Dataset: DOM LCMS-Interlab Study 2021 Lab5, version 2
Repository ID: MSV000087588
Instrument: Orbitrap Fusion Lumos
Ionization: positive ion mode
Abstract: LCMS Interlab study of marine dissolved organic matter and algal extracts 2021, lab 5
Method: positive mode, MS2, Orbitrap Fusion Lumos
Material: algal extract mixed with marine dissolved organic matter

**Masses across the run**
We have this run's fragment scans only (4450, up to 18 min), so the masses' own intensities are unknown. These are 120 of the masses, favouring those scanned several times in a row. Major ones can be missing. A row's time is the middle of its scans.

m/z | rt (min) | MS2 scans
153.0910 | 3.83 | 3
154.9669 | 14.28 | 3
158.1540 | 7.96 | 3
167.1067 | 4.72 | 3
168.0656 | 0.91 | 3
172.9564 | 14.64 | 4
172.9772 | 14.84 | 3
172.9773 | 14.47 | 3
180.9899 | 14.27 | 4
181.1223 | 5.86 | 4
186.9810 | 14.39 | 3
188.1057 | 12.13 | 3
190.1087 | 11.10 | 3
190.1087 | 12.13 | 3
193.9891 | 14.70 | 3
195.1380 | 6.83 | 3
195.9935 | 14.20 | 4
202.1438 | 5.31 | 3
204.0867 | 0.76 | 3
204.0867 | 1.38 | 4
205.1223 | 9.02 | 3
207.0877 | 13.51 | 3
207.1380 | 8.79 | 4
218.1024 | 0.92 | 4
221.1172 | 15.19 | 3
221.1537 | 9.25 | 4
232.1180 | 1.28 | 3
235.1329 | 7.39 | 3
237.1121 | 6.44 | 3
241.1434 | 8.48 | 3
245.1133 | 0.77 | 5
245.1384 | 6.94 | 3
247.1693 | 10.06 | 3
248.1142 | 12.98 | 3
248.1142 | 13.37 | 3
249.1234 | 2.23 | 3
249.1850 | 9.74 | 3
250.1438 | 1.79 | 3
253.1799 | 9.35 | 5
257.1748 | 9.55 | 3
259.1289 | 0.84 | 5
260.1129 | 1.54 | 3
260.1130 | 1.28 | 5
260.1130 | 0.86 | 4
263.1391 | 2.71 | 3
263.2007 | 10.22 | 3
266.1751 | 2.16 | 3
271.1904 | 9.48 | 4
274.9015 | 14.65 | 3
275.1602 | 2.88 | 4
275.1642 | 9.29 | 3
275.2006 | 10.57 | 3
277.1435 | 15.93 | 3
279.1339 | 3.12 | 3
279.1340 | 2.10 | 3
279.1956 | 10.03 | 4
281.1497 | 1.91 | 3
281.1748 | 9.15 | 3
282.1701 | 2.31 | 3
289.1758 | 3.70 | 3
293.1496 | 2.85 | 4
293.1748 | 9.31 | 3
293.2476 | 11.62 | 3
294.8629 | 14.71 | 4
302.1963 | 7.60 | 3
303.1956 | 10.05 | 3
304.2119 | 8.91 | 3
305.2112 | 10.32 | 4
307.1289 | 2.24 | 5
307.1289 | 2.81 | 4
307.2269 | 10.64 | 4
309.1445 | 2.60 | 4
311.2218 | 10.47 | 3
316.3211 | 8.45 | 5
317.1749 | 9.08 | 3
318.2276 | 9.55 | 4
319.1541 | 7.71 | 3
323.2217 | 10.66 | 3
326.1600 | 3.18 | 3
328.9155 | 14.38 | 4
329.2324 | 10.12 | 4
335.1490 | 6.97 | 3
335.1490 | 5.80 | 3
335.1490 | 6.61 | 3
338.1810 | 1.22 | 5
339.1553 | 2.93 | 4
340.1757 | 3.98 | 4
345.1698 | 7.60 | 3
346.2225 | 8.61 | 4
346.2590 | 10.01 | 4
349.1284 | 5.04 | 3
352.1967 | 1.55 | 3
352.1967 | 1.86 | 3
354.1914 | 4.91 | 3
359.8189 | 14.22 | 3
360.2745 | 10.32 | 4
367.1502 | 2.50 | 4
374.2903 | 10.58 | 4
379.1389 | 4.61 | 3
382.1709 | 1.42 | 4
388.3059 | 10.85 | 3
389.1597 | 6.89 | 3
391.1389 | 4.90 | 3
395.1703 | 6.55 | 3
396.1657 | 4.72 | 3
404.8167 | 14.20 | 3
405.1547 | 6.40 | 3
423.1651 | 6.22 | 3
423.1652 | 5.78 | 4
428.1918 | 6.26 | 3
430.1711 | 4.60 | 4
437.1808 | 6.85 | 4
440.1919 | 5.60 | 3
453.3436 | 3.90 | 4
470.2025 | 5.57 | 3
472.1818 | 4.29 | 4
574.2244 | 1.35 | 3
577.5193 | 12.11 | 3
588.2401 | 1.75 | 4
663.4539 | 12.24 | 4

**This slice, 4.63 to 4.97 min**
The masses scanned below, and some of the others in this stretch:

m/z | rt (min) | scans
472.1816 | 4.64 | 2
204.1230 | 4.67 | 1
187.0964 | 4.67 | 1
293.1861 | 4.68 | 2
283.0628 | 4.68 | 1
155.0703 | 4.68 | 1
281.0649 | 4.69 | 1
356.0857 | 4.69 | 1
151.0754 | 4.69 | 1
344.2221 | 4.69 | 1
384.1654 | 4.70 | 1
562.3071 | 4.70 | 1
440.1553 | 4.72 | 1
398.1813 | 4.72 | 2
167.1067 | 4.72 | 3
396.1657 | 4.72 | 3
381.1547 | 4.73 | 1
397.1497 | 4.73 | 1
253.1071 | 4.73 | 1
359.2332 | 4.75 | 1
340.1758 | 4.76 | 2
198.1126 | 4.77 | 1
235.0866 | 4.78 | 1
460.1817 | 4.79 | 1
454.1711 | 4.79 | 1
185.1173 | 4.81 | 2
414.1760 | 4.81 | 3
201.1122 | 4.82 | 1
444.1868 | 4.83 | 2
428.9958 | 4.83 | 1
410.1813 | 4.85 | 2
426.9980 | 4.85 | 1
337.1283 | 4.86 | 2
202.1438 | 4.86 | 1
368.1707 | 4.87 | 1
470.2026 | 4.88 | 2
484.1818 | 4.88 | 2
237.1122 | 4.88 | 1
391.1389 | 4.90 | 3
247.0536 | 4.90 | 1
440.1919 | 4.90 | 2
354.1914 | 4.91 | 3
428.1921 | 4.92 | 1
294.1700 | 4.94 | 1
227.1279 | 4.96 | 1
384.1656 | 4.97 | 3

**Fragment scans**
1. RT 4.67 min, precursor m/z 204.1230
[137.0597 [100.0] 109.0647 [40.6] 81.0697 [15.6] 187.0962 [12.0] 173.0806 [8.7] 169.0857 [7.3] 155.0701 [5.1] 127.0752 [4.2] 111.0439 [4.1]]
Composition C9H18NO4+; not identified further.
Assigned peaks: 81.0697 = C6H9+; 109.0647 = C7H9O+; 111.0439 = C6H7O2+; 127.0752 = C7H11O2+; 137.0597 = C8H9O2+; 155.0701 = C8H11O3+; 169.0857 = C9H13O3+; 173.0806 = C8H13O4+; 187.0962 = C9H15O4+

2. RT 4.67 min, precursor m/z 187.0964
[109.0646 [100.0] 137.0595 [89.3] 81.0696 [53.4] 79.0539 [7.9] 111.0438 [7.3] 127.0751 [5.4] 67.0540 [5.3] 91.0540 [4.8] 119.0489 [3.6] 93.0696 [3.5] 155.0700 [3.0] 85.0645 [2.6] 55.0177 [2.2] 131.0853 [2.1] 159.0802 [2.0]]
Composition C9H15O4+; not identified further.
Assigned peaks: 67.0540 = C5H7+; 79.0539 = C6H7+; 81.0696 = C6H9+; 91.0540 = C7H7+; 109.0646 = C7H9O+; 111.0438 = C6H7O2+; 127.0751 = C7H11O2+; 137.0595 = C8H9O2+

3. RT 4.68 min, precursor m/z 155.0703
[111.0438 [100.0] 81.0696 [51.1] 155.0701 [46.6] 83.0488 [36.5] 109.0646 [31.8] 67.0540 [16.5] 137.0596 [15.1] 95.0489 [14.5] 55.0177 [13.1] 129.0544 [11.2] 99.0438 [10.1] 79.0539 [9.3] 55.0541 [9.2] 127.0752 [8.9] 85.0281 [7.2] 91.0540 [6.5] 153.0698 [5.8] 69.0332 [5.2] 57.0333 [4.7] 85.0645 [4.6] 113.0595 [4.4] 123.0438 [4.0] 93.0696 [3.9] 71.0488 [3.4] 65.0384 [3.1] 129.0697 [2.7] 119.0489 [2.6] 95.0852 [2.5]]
Composition C8H11O3+; not identified further.
Assigned peaks: 55.0177 = C3H3O+; 55.0541 = C4H7+; 57.0333 = C3H5O+; 67.0540 = C5H7+; 69.0332 = C4H5O+; 79.0539 = C6H7+; 81.0696 = C6H9+; 83.0488 = C5H7O+; 85.0281 = C4H5O2+; 85.0645 = C5H9O+; 91.0540 = C7H7+; 95.0489 = C6H7O+; 99.0438 = C5H7O2+; 109.0646 = C7H9O+; 111.0438 = C6H7O2+; 113.0595 = C6H9O2+; 123.0438 = C7H7O2+; 127.0752 = C7H11O2+; 129.0544 = C6H9O3+; 137.0596 = C8H9O2+; 155.0701 = precursor

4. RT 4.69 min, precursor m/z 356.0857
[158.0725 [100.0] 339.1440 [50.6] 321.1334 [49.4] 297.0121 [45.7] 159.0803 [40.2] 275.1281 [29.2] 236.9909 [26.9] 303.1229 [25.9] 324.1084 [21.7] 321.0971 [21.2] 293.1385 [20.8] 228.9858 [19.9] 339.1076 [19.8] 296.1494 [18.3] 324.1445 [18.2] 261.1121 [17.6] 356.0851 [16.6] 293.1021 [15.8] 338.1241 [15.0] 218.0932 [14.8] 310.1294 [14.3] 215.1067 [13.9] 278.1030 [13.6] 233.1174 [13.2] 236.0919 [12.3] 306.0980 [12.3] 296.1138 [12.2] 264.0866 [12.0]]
Reads as calcium adduct ion (CaC10H22NO10+).

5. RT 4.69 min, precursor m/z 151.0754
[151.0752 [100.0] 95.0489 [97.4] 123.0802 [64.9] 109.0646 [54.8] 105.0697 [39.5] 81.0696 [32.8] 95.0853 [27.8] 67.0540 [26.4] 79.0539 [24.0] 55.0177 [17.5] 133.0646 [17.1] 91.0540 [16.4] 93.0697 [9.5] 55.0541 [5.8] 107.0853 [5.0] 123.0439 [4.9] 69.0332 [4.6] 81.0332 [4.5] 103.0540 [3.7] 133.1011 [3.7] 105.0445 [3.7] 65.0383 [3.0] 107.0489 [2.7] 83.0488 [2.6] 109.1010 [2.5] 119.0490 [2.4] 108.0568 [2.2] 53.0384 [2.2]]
Composition C9H11O2+; not identified further.
Assigned peaks: 55.0177 = C3H3O+; 55.0541 = C4H7+; 67.0540 = C5H7+; 69.0332 = C4H5O+; 79.0539 = C6H7+; 81.0332 = C5H5O+; 81.0696 = C6H9+; 91.0540 = C7H7+; 93.0697 = C7H9+; 95.0489 = C6H7O+; 95.0853 = C7H11+; 105.0697 = C8H9+; 107.0853 = C8H11+; 109.0646 = C7H9O+; 123.0439 = C7H7O2+; 123.0802 = C8H11O+; 133.0646 = C9H9O+; 151.0752 = precursor

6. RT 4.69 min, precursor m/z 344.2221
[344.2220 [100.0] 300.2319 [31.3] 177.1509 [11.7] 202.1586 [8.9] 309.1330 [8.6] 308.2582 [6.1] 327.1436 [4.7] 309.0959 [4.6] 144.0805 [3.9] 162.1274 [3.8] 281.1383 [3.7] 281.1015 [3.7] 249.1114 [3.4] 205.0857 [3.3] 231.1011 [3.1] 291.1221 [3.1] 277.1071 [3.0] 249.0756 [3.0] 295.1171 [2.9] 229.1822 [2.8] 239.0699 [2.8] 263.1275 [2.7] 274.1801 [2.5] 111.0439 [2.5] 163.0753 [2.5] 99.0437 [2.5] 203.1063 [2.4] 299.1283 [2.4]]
Best ion formula, uncertain: C21H30NO3+.
Assigned peaks: 99.0437 = C5H7O2+; 111.0439 = C6H7O2+; 144.0805 = C10H10N+; 162.1274 = C11H16N+; 163.0753 = C10H11O2+; 177.1509 = C12H19N+•; 202.1586 = C14H20N+; 203.1063 = C13H15O2+; 205.0857 = C12H13O3+; 231.1011 = C14H15O3+; 274.1801 = C17H24NO2+; 300.2319 = C20H30NO+; 344.2220 = precursor

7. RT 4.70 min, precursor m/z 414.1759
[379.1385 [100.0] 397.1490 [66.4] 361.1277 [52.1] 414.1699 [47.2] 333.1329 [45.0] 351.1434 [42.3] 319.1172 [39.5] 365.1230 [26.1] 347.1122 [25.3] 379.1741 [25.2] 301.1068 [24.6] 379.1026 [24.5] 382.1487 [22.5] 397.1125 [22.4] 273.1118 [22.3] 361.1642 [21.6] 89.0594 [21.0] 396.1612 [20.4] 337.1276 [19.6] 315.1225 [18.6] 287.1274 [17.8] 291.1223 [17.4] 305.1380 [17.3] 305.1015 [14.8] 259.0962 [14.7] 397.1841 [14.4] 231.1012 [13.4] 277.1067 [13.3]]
Composition C19H28NO9+; not identified further.
Assigned peaks: 89.0594 = C4H9O2+; 231.1012 = C14H15O3+; 273.1118 = C16H17O4+; 277.1067 = C15H17O5+; 287.1274 = C17H19O4+; 291.1223 = C16H19O5+; 301.1068 = C17H17O5+; 305.1015 = C16H17O6+; 305.1380 = C17H21O5+; 315.1225 = C18H19O5+; 319.1172 = C17H19O6+; 333.1329 = C18H21O6+; 337.1276 = C17H21O7+; 347.1122 = C18H19O7+; 351.1434 = C18H23O7+; 361.1277 = C19H21O7+; 365.1230 = C18H21O8+; 379.1385 = C19H23O8+; 382.1487 = C18H24NO8+; 397.1490 = C19H25O9+

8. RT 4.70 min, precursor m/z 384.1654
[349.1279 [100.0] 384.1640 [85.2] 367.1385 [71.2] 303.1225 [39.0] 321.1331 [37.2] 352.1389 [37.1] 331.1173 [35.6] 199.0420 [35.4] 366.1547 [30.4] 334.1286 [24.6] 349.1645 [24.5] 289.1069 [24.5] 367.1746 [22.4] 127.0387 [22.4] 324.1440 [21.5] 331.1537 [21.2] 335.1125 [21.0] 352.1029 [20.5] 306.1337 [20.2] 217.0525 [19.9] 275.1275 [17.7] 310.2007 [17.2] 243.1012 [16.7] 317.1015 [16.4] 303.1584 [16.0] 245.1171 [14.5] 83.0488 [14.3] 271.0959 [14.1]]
Composition C18H26NO8+; not identified further.
Assigned peaks: 83.0488 = C5H7O+; 127.0387 = C6H7O3+; 243.1012 = C15H15O3+; 245.1171 = C15H17O3+; 271.0959 = C16H15O4+; 275.1275 = C16H19O4+; 289.1069 = C16H17O5+; 303.1225 = C17H19O5+; 306.1337 = C16H20NO5+; 317.1015 = C17H17O6+; 321.1331 = C17H21O6+; 324.1440 = C16H22NO6+; 331.1173 = C18H19O6+; 334.1286 = C17H20NO6+; 335.1125 = C17H19O7+; 349.1279 = C18H21O7+; 352.1389 = C17H22NO7+; 366.1547 = C18H24NO7+; 367.1385 = C18H23O8+; 384.1640 = precursor

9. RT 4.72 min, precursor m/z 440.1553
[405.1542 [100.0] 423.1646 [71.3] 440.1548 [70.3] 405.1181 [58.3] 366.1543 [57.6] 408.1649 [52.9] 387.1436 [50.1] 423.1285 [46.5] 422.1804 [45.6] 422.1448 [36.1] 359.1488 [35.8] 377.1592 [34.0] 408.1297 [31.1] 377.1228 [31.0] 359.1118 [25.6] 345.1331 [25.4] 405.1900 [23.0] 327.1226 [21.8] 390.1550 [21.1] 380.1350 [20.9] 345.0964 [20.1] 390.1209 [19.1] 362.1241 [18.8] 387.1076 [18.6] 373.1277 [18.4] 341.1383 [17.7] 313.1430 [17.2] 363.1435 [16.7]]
Best ion formula, uncertain: C20H26NO10+.

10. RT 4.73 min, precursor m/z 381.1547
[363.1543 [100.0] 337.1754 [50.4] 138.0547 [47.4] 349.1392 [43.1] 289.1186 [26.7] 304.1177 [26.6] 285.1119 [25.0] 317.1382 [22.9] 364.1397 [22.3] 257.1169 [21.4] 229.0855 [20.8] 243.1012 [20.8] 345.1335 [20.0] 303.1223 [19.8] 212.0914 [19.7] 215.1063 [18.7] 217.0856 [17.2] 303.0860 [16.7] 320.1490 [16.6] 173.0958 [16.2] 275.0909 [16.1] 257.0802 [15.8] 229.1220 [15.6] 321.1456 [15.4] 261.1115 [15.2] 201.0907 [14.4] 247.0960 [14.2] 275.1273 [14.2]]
Ion C19H25O8+, likely [M+H]+ of C19H24O8; structure open.
Assigned peaks: 173.0958 = C12H13O+; 201.0907 = C13H13O2+; 215.1063 = C14H15O2+; 217.0856 = C13H13O3+; 229.0855 = C14H13O3+; 229.1220 = C15H17O2+; 243.1012 = C15H15O3+; 247.0960 = C14H15O4+; 257.1169 = C16H17O3+; 261.1115 = C15H17O4+; 275.0909 = C15H15O5+; 275.1273 = C16H19O4+; 285.1119 = C17H17O4+; 303.0860 = C16H15O6+; 303.1223 = C17H19O5+; 317.1382 = C18H21O5+

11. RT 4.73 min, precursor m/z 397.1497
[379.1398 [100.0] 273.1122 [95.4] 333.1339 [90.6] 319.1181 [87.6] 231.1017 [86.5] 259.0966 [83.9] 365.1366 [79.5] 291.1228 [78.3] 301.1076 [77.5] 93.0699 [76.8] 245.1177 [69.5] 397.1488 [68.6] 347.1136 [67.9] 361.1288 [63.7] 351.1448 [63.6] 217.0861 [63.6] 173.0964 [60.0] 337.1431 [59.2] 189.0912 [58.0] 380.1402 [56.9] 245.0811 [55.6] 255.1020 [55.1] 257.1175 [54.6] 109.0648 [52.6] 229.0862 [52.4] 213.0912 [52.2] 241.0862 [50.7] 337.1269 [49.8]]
Ion C19H25O9+, likely [M+H]+ of C19H24O9; structure open.
Assigned peaks: 93.0699 = C7H9+; 109.0648 = C7H9O+; 173.0964 = C12H13O+; 189.0912 = C12H13O2+; 213.0912 = C14H13O2+; 217.0861 = C13H13O3+; 229.0862 = C14H13O3+; 231.1017 = C14H15O3+; 245.0811 = C14H13O4+; 257.1175 = C16H17O3+; 259.0966 = C15H15O4+; 273.1122 = C16H17O4+; 291.1228 = C16H19O5+; 337.1269 = C17H21O7+; 397.1488 = precursor

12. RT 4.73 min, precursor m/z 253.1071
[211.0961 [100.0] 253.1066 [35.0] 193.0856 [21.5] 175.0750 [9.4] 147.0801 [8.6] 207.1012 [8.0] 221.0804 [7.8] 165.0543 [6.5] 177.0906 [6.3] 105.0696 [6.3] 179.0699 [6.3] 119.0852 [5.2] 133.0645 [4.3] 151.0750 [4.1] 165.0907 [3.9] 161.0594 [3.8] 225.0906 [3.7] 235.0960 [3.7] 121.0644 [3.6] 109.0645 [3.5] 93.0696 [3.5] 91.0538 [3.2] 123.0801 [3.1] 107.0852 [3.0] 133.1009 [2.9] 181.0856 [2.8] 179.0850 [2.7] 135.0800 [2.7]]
Composition C13H17O5+; not identified further. Possibly formed in the source.
Assigned peaks: 105.0696 = C8H9+; 119.0852 = C9H11+; 133.0645 = C9H9O+; 147.0801 = C10H11O+; 151.0750 = C9H11O2+; 165.0543 = C9H9O3+; 175.0750 = C11H11O2+; 177.0906 = C11H13O2+; 179.0699 = C10H11O3+; 193.0856 = C11H13O3+; 207.1012 = C12H15O3+; 211.0961 = C11H15O4+; 221.0804 = C12H13O4+; 253.1066 = precursor

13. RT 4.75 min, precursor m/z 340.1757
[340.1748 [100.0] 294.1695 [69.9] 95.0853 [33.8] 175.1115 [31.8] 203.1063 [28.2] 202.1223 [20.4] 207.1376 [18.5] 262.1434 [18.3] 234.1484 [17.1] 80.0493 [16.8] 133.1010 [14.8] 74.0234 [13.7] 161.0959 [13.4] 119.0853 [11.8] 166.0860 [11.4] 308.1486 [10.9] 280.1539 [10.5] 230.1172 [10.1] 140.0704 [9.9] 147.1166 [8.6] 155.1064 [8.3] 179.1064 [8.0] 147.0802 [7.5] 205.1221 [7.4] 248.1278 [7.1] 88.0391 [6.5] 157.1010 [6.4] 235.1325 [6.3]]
Ion C17H26NO6+, likely [M+H]+ of C17H25NO6; structure open. Class: Carboxylic acids and derivatives.
Assigned peaks: 74.0234 = C2H4NO2+; 80.0493 = C5H6N+; 88.0391 = C3H6NO2+; 95.0853 = C7H11+; 119.0853 = C9H11+; 133.1010 = C10H13+; 140.0704 = C7H10NO2+; 147.0802 = C10H11O+; 147.1166 = C11H15+; 155.1064 = C9H15O2+; 157.1010 = C12H13+; 161.0959 = C11H13O+; 166.0860 = C9H12NO2+; 175.1115 = C12H15O+; 179.1064 = C11H15O2+; 202.1223 = C13H16NO+; 203.1063 = C13H15O2+; 205.1221 = C13H17O2+; 207.1376 = C13H19O2+; 230.1172 = C14H16NO2+; 234.1484 = C14H20NO2+; 235.1325 = C14H19O3+; 248.1278 = C14H18NO3+; 262.1434 = C15H20NO3+; 280.1539 = C15H22NO4+; 294.1695 = C16H24NO4+; 308.1486 = C16H22NO5+; 340.1748 = precursor

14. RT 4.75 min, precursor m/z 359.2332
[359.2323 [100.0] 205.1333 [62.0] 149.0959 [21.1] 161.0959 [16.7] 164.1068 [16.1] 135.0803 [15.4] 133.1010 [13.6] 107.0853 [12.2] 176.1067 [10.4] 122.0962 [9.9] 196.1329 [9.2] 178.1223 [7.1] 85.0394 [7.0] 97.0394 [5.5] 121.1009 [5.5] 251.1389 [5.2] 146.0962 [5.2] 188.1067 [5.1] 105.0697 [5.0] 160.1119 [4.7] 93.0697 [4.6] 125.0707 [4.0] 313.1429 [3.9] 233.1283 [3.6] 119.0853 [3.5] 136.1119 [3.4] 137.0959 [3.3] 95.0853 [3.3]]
Composition C21H31N2O3+; not identified further.
Assigned peaks: 85.0394 = C3H5N2O+; 93.0697 = C7H9+; 95.0853 = C7H11+; 97.0394 = C4H5N2O+; 105.0697 = C8H9+; 107.0853 = C8H11+; 119.0853 = C9H11+; 121.1009 = C9H13+; 122.0962 = C8H12N+; 125.0707 = C6H9N2O+; 133.1010 = C10H13+; 135.0803 = C9H11O+; 136.1119 = C9H14N+; 137.0959 = C9H13O+; 146.0962 = C10H12N+; 149.0959 = C10H13O+; 160.1119 = C11H14N+; 161.0959 = C11H13O+; 164.1068 = C10H14NO+; 176.1067 = C11H14NO+; 178.1223 = C11H16NO+; 188.1067 = C12H14NO+; 196.1329 = C11H18NO2+; 205.1333 = C12H17N2O+; 233.1283 = C13H17N2O2+; 251.1389 = C13H19N2O3+; 359.2323 = precursor

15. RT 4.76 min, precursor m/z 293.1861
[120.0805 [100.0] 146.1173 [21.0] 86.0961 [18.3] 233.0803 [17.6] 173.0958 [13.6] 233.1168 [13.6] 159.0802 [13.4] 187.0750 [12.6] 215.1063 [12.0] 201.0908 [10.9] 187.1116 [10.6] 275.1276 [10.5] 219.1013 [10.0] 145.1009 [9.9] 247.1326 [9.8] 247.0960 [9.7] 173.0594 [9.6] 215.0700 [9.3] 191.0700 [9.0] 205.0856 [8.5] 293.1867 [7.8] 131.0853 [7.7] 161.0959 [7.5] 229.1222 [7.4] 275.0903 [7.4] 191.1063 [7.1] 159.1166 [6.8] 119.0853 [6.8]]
Tentatively COC(=O)C(CC(C)C)NC(=O)C(N)Cc1ccccc1 or a related isomer (C16H24N2O3, [M+H]+).
Assigned peaks: 86.0961 = C5H12N+; 119.0853 = C9H11+; 120.0805 = C8H10N+; 131.0853 = C10H11+; 145.1009 = C11H13+; 146.1173 = C7H16NO2+; 159.0802 = C11H11O+; 159.1166 = C12H15+; 161.0959 = C11H13O+; 173.0958 = C12H13O+; 187.1116 = C13H15O+; 191.0700 = C11H11O3+; 191.1063 = C12H15O2+; 201.0908 = C13H13O2+; 205.0856 = C12H13O3+; 215.1063 = C14H15O2+; 219.1013 = C13H15O3+; 229.1222 = C15H17O2+; 233.1168 = C14H17O3+; 247.1326 = C15H19O3+; 293.1867 = precursor
Chance of each structure for C16H24N2O3 [M+H]+: COC(=O)C(CC(C)C)NC(=O)C(N)Cc1ccccc1 (0.36); other (0.64)

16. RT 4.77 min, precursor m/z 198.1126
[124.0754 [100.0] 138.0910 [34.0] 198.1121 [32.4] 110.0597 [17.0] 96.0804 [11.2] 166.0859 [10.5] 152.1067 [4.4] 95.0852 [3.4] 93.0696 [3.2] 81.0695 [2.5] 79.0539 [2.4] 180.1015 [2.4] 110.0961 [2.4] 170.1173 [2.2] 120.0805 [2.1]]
Ion C10H16NO3+, likely [M+H]+ of C10H15NO3; structure open.
Assigned peaks: 96.0804 = C6H10N+; 110.0597 = C6H8NO+; 124.0754 = C7H10NO+; 138.0910 = C8H12NO+; 152.1067 = C9H14NO+; 166.0859 = C9H12NO2+; 198.1121 = precursor

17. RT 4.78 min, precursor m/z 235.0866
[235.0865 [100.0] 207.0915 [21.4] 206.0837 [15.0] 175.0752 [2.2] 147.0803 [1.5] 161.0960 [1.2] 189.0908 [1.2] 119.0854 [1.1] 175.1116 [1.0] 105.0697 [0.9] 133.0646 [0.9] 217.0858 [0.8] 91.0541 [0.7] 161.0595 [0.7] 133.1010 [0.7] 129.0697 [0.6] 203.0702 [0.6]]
Ion C15H11N2O+, likely [M+H]+ of C15H10N2O; structure open.
Assigned peaks: 206.0837 = C14H10N2+•; 207.0915 = C14H11N2+; 235.0865 = precursor

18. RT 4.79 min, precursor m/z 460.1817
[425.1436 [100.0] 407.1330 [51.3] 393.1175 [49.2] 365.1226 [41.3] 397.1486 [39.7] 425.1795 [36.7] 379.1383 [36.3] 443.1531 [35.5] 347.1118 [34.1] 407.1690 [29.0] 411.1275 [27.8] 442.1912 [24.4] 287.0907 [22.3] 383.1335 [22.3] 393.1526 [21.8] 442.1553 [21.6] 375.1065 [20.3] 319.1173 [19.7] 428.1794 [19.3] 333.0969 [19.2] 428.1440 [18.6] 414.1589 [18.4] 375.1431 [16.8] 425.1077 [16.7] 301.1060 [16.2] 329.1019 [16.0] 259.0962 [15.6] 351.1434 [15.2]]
Ion C20H30NO11+, likely [M+NH4]+ of C20H26O11; structure open.
Assigned peaks: 301.1060 = C17H17O5+; 319.1173 = C17H19O6+; 329.1019 = C18H17O6+; 333.0969 = C17H17O7+; 347.1118 = C18H19O7+; 351.1434 = C18H23O7+; 365.1226 = C18H21O8+; 375.1065 = C19H19O8+; 379.1383 = C19H23O8+; 383.1335 = C18H23O9+; 393.1175 = C19H21O9+; 397.1486 = C19H25O9+; 407.1330 = C20H23O9+; 411.1275 = C19H23O10+; 425.1436 = C20H25O10+; 443.1531 = C20H27O11+

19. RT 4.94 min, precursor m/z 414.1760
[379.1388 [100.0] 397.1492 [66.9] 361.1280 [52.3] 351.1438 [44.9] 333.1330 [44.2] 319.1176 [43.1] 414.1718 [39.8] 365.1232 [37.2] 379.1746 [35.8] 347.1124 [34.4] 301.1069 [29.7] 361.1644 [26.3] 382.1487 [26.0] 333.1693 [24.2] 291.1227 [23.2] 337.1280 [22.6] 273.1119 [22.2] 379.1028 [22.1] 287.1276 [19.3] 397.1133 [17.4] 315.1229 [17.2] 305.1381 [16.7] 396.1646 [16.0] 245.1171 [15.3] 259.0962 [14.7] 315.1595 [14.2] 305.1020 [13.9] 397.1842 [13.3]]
Composition C19H28NO9+; not identified further.
Assigned peaks: 245.1171 = C15H17O3+; 273.1119 = C16H17O4+; 287.1276 = C17H19O4+; 291.1227 = C16H19O5+; 301.1069 = C17H17O5+; 305.1020 = C16H17O6+; 305.1381 = C17H21O5+; 315.1229 = C18H19O5+; 319.1176 = C17H19O6+; 333.1330 = C18H21O6+; 337.1280 = C17H21O7+; 347.1124 = C18H19O7+; 351.1438 = C18H23O7+; 361.1280 = C19H21O7+; 365.1232 = C18H21O8+; 379.1388 = C19H23O8+; 382.1487 = C18H24NO8+; 396.1646 = C19H26NO8+; 397.1492 = C19H25O9+; 414.1718 = precursor

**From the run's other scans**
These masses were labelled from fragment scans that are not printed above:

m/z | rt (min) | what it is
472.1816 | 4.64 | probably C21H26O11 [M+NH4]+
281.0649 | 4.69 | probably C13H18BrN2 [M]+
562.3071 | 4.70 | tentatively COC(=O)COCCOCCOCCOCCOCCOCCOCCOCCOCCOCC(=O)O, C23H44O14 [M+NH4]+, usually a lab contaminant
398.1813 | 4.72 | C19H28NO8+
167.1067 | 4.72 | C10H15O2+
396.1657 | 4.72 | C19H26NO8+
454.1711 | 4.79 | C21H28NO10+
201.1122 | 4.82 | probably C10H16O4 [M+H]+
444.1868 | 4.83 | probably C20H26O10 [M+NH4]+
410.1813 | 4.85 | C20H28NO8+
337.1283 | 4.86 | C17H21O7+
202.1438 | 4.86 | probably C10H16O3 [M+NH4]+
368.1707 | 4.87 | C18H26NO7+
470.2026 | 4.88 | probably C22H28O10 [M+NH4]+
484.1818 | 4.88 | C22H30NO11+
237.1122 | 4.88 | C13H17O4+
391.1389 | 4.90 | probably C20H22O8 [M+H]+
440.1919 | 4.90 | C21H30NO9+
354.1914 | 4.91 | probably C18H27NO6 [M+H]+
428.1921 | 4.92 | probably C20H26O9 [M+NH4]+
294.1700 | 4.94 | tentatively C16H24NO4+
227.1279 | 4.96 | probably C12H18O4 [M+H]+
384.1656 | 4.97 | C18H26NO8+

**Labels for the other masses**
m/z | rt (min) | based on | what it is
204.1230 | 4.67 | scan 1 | C9H18NO4+
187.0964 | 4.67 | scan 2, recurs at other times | C9H15O4+ (perhaps background, or a peak's tail)
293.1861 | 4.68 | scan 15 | tentatively COC(=O)C(CC(C)C)NC(=O)C(N)Cc1ccccc1 or an isomer, C16H24N2O3 [M+H]+
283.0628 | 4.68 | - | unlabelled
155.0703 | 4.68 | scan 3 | C8H11O3+
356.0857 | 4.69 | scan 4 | probably a calcium adduct ion
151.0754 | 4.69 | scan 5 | C9H11O2+
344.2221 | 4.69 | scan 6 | tentatively C21H30NO3+
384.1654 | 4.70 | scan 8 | C18H26NO8+
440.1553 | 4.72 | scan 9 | tentatively C20H26NO10+
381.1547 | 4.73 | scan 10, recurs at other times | probably C19H24O8 [M+H]+ (perhaps background, or a peak's tail)
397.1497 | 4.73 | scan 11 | probably C19H24O9 [M+H]+
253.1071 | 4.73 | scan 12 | C13H17O5+
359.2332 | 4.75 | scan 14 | C21H31N2O3+
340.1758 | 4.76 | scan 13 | probably C17H25NO6 [M+H]+
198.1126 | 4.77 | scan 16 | probably C10H15NO3 [M+H]+
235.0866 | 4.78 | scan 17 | probably C15H10N2O [M+H]+
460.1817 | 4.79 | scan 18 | probably C20H26O11 [M+NH4]+
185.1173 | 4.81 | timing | probably [M+H]+ of the molecule that gives 202.1438 (C10H16O3)
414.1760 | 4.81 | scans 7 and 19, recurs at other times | C19H28NO9+ (perhaps background, or a peak's tail)
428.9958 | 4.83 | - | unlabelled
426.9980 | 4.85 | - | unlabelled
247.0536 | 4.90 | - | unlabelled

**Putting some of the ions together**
- At 4.86 min, 2 masses probably come from one molecule, C10H16O3: 202.1438 [M+NH4]+ and 185.1173 [M+H]+.